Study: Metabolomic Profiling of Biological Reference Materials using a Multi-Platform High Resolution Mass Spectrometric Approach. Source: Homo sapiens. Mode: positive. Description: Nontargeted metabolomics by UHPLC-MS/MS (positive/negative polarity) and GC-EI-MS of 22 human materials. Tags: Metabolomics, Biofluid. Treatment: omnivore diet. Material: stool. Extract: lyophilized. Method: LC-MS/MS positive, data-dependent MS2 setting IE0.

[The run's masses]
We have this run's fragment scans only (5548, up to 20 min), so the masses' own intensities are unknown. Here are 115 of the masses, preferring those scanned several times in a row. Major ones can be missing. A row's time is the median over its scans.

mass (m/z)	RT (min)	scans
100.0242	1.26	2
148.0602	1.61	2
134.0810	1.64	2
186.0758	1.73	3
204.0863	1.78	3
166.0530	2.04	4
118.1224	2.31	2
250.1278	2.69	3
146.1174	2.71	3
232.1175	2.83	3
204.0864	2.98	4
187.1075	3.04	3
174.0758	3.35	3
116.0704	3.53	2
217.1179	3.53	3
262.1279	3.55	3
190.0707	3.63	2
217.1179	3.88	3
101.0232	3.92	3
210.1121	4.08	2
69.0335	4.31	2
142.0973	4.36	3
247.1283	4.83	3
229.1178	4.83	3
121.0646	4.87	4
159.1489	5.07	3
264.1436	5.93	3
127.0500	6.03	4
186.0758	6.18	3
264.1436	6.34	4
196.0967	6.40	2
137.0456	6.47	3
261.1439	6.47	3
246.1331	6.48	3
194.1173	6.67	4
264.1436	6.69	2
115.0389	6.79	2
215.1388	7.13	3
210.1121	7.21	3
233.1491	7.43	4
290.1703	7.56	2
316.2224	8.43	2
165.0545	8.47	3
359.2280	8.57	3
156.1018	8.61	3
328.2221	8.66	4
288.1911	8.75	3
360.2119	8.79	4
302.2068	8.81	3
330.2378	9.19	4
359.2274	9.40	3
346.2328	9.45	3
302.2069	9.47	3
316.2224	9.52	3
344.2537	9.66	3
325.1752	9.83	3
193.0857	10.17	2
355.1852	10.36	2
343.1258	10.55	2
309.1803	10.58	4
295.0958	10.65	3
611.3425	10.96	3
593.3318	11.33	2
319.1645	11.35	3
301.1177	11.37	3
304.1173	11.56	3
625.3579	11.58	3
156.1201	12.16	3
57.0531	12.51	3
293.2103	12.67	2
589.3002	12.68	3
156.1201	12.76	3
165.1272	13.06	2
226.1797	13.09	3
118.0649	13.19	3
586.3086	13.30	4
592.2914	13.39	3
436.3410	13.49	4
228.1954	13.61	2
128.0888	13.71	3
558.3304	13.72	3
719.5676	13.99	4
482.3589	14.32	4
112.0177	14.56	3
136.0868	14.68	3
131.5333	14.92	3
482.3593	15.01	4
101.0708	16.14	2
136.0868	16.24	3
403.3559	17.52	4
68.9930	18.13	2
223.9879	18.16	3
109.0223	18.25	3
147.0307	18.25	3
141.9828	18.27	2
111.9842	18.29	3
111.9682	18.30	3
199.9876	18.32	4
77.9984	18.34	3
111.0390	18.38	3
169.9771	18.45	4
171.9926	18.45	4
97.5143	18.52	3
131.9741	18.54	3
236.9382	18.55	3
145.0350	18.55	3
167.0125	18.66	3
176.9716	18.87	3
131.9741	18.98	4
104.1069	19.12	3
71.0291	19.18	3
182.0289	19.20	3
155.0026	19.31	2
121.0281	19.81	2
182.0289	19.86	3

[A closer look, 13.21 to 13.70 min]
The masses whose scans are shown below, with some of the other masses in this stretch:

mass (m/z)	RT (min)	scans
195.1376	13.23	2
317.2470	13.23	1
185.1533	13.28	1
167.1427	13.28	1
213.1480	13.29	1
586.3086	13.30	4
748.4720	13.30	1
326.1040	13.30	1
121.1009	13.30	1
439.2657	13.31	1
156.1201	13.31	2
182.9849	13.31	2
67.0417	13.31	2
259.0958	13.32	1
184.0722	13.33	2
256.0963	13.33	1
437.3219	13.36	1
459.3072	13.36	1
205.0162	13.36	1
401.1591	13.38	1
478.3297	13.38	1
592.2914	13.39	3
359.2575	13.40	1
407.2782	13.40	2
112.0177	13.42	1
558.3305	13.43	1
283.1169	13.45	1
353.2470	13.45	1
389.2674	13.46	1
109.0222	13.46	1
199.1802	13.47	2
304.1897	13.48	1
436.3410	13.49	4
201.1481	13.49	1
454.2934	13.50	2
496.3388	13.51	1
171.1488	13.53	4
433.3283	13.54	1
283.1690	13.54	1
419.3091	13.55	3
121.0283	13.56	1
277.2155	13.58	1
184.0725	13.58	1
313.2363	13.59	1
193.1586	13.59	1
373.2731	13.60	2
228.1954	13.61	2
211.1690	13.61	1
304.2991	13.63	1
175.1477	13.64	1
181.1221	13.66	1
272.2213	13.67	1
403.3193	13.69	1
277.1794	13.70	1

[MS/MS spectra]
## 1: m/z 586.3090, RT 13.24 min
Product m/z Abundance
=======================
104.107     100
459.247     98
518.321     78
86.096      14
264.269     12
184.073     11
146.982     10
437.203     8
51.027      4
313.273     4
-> Fragments with one fitting formula: 104.107 C5H14NO+, 86.096 C5H12N+. Commonly read as 104.107 (choline), though other structures fit. No formula scored well. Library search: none.

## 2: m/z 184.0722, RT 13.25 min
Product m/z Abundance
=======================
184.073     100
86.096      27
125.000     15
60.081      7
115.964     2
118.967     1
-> Composition C5H15NO4P+; not identified further. Possibly formed in the source. (p = 1.00)

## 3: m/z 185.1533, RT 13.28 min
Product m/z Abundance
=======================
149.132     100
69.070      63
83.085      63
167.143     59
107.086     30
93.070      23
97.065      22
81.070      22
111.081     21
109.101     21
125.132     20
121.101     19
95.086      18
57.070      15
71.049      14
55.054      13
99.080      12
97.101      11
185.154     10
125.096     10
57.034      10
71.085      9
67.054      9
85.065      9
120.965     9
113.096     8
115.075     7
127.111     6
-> Losses from the precursor: H2O to 167.143, 2 H2O to 149.132, C2H4O2 to 125.132. Likely delta-Undecalactone, CCCCCCC1CCCC(=O)O1 or a close isomer (C11H20O2, [M+H]+). (p = 0.79).
Ranked candidates: delta-Undecalactone, CCCCCCC1CCCC(=O)O1 as [M+H]+: 31% | 11-hydroxyundecanoic acid, O=C(O)CCCCCCCCCCO as [M+H-H2O]+: 6% | CCCCCCC1(C)CCC(=O)O1 as [M+H]+: 4% | other: 59%

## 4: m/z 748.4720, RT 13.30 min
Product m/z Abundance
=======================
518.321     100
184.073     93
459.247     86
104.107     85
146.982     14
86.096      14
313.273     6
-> Candidate ion formulas, none certain: C36H72NNaO11P+, score 0.50. Top candidate: [M+Na]+ of C36H72NO11P. If C36H72NNaO11P+: peaks explained: 518.321 C24H50NNaO7P+, 459.247 C21H41NaO7P+, 146.982 C2H5NaO4P+, 104.107 C5H14NO+. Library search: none.

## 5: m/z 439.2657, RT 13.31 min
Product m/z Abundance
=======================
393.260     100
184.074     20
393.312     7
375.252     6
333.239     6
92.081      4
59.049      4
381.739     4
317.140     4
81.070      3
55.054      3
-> Losses from the precursor: CH2O2 to 393.260. Likely formula C22H40O7 ([M+Na]+, ion C22H40NaO7+). (p = 0.70).
Ranked candidates for C22H40O7 [M+Na]+: Agaric Acid, CCCCCCCCCCCCCCCCC(C(=O)O)C(O)(CC(=O)O)C(=O)O: 16% | CC(=O)OCCCCCCC(O)(CCCCCCOC(C)=O)CCCCOC=O: 7% | other: 77%

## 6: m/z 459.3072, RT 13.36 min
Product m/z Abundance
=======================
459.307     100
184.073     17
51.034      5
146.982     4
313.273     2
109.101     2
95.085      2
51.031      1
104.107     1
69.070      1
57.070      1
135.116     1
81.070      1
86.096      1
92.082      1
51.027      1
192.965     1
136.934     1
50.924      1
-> Fragments with one fitting formula: 109.101 C8H13+, 104.107 C5H14NO+, 95.085 C7H11+, 69.070 C5H9+, 57.070 C4H9+. No formula scored well. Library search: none.

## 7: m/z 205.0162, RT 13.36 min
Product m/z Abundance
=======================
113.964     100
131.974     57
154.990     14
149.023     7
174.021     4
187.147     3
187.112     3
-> Likely inorganic or metal-containing ion. (p = 0.80)

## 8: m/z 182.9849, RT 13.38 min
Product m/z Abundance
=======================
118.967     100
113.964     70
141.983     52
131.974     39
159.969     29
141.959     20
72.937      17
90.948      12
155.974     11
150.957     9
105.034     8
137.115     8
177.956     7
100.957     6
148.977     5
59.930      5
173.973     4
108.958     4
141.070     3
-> Likely inorganic or metal-containing ion. (p = 0.80)

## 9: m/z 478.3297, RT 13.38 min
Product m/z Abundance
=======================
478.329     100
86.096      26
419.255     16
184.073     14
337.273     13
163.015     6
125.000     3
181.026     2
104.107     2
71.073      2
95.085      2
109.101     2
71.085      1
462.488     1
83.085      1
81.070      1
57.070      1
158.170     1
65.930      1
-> Composition C24H49NO6P+; not identified further. (p = 0.98)

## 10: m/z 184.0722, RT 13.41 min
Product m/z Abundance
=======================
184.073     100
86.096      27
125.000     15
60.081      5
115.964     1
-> Composition C5H15NO4P+; not identified further. Possibly formed in the source. (p = 1.00)

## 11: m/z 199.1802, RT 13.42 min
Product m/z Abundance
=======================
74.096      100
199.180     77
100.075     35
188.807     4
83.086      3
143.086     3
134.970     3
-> Likely formula C11H22N2O ([M+H]+, ion C11H23N2O+). (p = 0.94). Class: Organic carbonic acids and derivatives.
Ranked candidates for C11H22N2O [M+H]+: 3-cyclohexyl-1,1-diethylurea, CCN(CC)C(=O)NC1CCCCC1: 20% | other: 80%

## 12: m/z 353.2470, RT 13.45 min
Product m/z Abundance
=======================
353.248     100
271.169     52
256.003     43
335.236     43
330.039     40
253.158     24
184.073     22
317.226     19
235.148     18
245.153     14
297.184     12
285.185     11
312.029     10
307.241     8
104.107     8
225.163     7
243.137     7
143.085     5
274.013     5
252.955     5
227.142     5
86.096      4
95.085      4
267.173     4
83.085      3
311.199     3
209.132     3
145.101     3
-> Losses from the precursor: H2O to 335.236, 2 H2O to 317.226, C4H8 to 297.184, C5H8 to 285.185. Fragments with one fitting formula: 143.085 C11H11+, 104.107 C5H14NO+, 95.085 C7H11+, 86.096 C5H12N+, 83.085 C6H11+. Commonly read as 104.107 (choline), though other structures fit. No formula scored well. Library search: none.

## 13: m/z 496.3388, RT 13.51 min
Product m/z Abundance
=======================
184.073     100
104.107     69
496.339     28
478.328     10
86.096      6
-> Fragments are those of a lysophosphatidylcholine. Mass fits LPC 16:0, C24H50NO7P, as [M+H]+.

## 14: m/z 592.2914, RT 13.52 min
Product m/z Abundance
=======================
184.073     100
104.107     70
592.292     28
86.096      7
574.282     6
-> Fragments with one fitting formula: 104.107 C5H14NO+, 86.096 C5H12N+. Commonly read as 104.107 (choline), though other structures fit. Candidate ion formulas, none certain: C29H47NNaO8S+, score 0.14. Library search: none.

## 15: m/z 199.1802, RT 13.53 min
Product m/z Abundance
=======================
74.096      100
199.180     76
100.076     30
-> Likely formula C11H22N2O ([M+H]+, ion C11H23N2O+). (p = 0.96).
Ranked candidates for C11H22N2O [M+H]+: 3-cyclohexyl-1,1-diethylurea, CCN(CC)C(=O)NC1CCCCC1: 20% | other: 80%

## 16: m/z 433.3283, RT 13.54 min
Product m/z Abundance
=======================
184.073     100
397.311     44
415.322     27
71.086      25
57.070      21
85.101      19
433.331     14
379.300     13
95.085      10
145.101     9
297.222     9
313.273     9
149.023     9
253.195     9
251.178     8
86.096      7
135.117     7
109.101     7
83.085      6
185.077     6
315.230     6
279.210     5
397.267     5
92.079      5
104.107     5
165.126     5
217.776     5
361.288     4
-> Fragments with one fitting formula: 145.101 C11H13+, 95.085 C7H11+, 85.101 C6H13+, 71.086 C5H11+, 57.070 C4H9+. No formula scored well. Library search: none.

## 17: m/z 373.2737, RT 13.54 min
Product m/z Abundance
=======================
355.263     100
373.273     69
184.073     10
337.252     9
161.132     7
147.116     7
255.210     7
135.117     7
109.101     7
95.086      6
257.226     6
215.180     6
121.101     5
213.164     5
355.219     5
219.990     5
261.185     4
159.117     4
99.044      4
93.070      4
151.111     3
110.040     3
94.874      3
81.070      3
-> Fragment formulas: 355.263 C24H35O2+, 337.252 C24H33O+. Composition C24H37O3+; not identified further. (p = 0.99)

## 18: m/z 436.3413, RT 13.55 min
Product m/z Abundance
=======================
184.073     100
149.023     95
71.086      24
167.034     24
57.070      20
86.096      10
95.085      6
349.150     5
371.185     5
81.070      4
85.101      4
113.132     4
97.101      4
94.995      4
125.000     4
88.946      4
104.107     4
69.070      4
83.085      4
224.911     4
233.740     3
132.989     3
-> Fragments with one fitting formula: 95.085 C7H11+, 86.096 C5H12N+, 71.086 C5H11+, 57.070 C4H9+. No formula scored well. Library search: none.

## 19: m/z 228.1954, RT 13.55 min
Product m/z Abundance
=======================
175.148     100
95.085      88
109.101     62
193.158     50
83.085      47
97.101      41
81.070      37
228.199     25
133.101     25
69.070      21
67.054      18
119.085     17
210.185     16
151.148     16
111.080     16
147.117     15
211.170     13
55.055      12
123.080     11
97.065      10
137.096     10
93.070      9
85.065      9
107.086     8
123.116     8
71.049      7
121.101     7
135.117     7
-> Peaks explained: 175.148 C13H19+, 109.101 C8H13+, 95.085 C7H11+. Composition C13H26NO2+; not identified further. (p = 1.00)

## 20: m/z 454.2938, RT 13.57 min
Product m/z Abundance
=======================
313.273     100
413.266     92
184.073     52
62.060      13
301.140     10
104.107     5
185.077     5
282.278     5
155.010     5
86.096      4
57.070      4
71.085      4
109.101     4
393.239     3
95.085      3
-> Composition C21H45NO7P+; not identified further. (p = 1.00) Class: Glycerophospholipids.

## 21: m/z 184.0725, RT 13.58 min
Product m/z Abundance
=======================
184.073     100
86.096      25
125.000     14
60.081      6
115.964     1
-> Composition C5H15NO4P+; not identified further. Possibly formed in the source. (p = 1.00)

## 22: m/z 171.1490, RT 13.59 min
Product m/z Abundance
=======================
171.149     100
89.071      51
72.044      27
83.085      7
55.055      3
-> Likely formula C9H18N2O ([M+H]+, ion C9H19N2O+). (p = 0.90).
Ranked candidates for C9H18N2O [M+H]+: 3-Cyclohexyl-1,1-dimethylurea, CN(C)C(=O)NC1CCCCC1: 28% | other: 72%

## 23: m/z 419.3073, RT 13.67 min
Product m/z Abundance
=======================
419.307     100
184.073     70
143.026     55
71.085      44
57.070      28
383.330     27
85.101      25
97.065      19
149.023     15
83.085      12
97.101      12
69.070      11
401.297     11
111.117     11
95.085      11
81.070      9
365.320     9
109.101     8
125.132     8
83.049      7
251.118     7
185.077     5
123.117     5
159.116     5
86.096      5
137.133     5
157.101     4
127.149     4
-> Losses from the precursor: H2O to 401.297, HCl to 383.330. Fragments with one fitting formula: 97.065 C6H9O+, 85.101 C6H13+, 83.085 C6H11+, 71.085 C5H11+, 57.070 C4H9+. No formula scored well. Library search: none.

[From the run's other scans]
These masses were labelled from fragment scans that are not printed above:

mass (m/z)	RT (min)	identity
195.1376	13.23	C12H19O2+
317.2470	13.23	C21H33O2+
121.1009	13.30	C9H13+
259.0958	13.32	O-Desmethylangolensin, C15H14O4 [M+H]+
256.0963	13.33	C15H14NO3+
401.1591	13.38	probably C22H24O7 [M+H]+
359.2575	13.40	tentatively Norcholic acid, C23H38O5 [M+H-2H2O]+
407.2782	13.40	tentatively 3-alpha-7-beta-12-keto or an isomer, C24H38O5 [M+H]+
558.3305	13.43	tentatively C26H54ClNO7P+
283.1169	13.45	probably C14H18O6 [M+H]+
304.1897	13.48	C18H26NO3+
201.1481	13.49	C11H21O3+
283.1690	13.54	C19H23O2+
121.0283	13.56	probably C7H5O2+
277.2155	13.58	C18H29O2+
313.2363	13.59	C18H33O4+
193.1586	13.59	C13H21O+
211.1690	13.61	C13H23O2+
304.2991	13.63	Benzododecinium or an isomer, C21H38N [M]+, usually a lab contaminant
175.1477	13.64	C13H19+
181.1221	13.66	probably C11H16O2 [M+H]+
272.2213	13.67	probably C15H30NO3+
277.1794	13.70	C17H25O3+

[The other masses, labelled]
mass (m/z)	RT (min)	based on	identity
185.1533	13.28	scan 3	likely delta-Undecalactone or an isomer, C11H20O2 [M+H]+
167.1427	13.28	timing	probably [M+H-H2O]+ of the molecule that gives 185.1533 (likely delta-Undecalactone or an isomer)
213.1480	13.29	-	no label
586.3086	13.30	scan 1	no label
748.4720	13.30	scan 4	no label
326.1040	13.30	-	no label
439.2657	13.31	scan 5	probably C22H40O7 [M+Na]+
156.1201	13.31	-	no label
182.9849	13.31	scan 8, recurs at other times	probably an inorganic or metal-containing ion (perhaps background, or a peak's tail)
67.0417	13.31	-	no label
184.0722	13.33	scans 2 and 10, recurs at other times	C5H15NO4P+ (perhaps background, or a peak's tail)
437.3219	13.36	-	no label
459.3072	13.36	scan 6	no label
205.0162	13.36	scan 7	probably an inorganic or metal-containing ion
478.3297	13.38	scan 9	C24H49NO6P+
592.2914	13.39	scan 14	no label
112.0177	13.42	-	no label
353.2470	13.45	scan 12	no label
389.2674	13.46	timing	probably [M+H-H2O]+ of the molecule that gives 407.2782 (tentatively 3-alpha-7-beta-12-keto or an isomer)
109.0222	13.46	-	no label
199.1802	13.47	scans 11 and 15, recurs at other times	probably C11H22N2O [M+H]+ (perhaps background, or a peak's tail)
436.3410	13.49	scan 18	no label
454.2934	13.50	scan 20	C21H45NO7P+
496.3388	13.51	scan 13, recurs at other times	LPC 16:0, C24H50NO7P [M+H]+ (perhaps background, or a peak's tail)
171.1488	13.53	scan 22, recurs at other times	probably C9H18N2O [M+H]+ (perhaps background, or a peak's tail)
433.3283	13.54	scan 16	no label
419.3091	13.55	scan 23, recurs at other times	no label (perhaps background, or a peak's tail)
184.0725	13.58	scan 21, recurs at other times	C5H15NO4P+ (perhaps background, or a peak's tail)
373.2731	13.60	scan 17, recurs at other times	C24H37O3+ (perhaps background, or a peak's tail)
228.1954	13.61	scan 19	C13H26NO2+
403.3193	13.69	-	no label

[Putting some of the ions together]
- At 13.28 min, 2 masses probably come from one molecule, likely delta-Undecalactone or an isomer (C11H20O2): 185.1533 [M+H]+ and 167.1427 [M+H-H2O]+.
- At 13.40 min, 2 masses probably come from one molecule, tentatively 3-alpha-7-beta-12-keto or an isomer (C24H38O5): 407.2782 [M+H]+ and 389.2674 [M+H-H2O]+.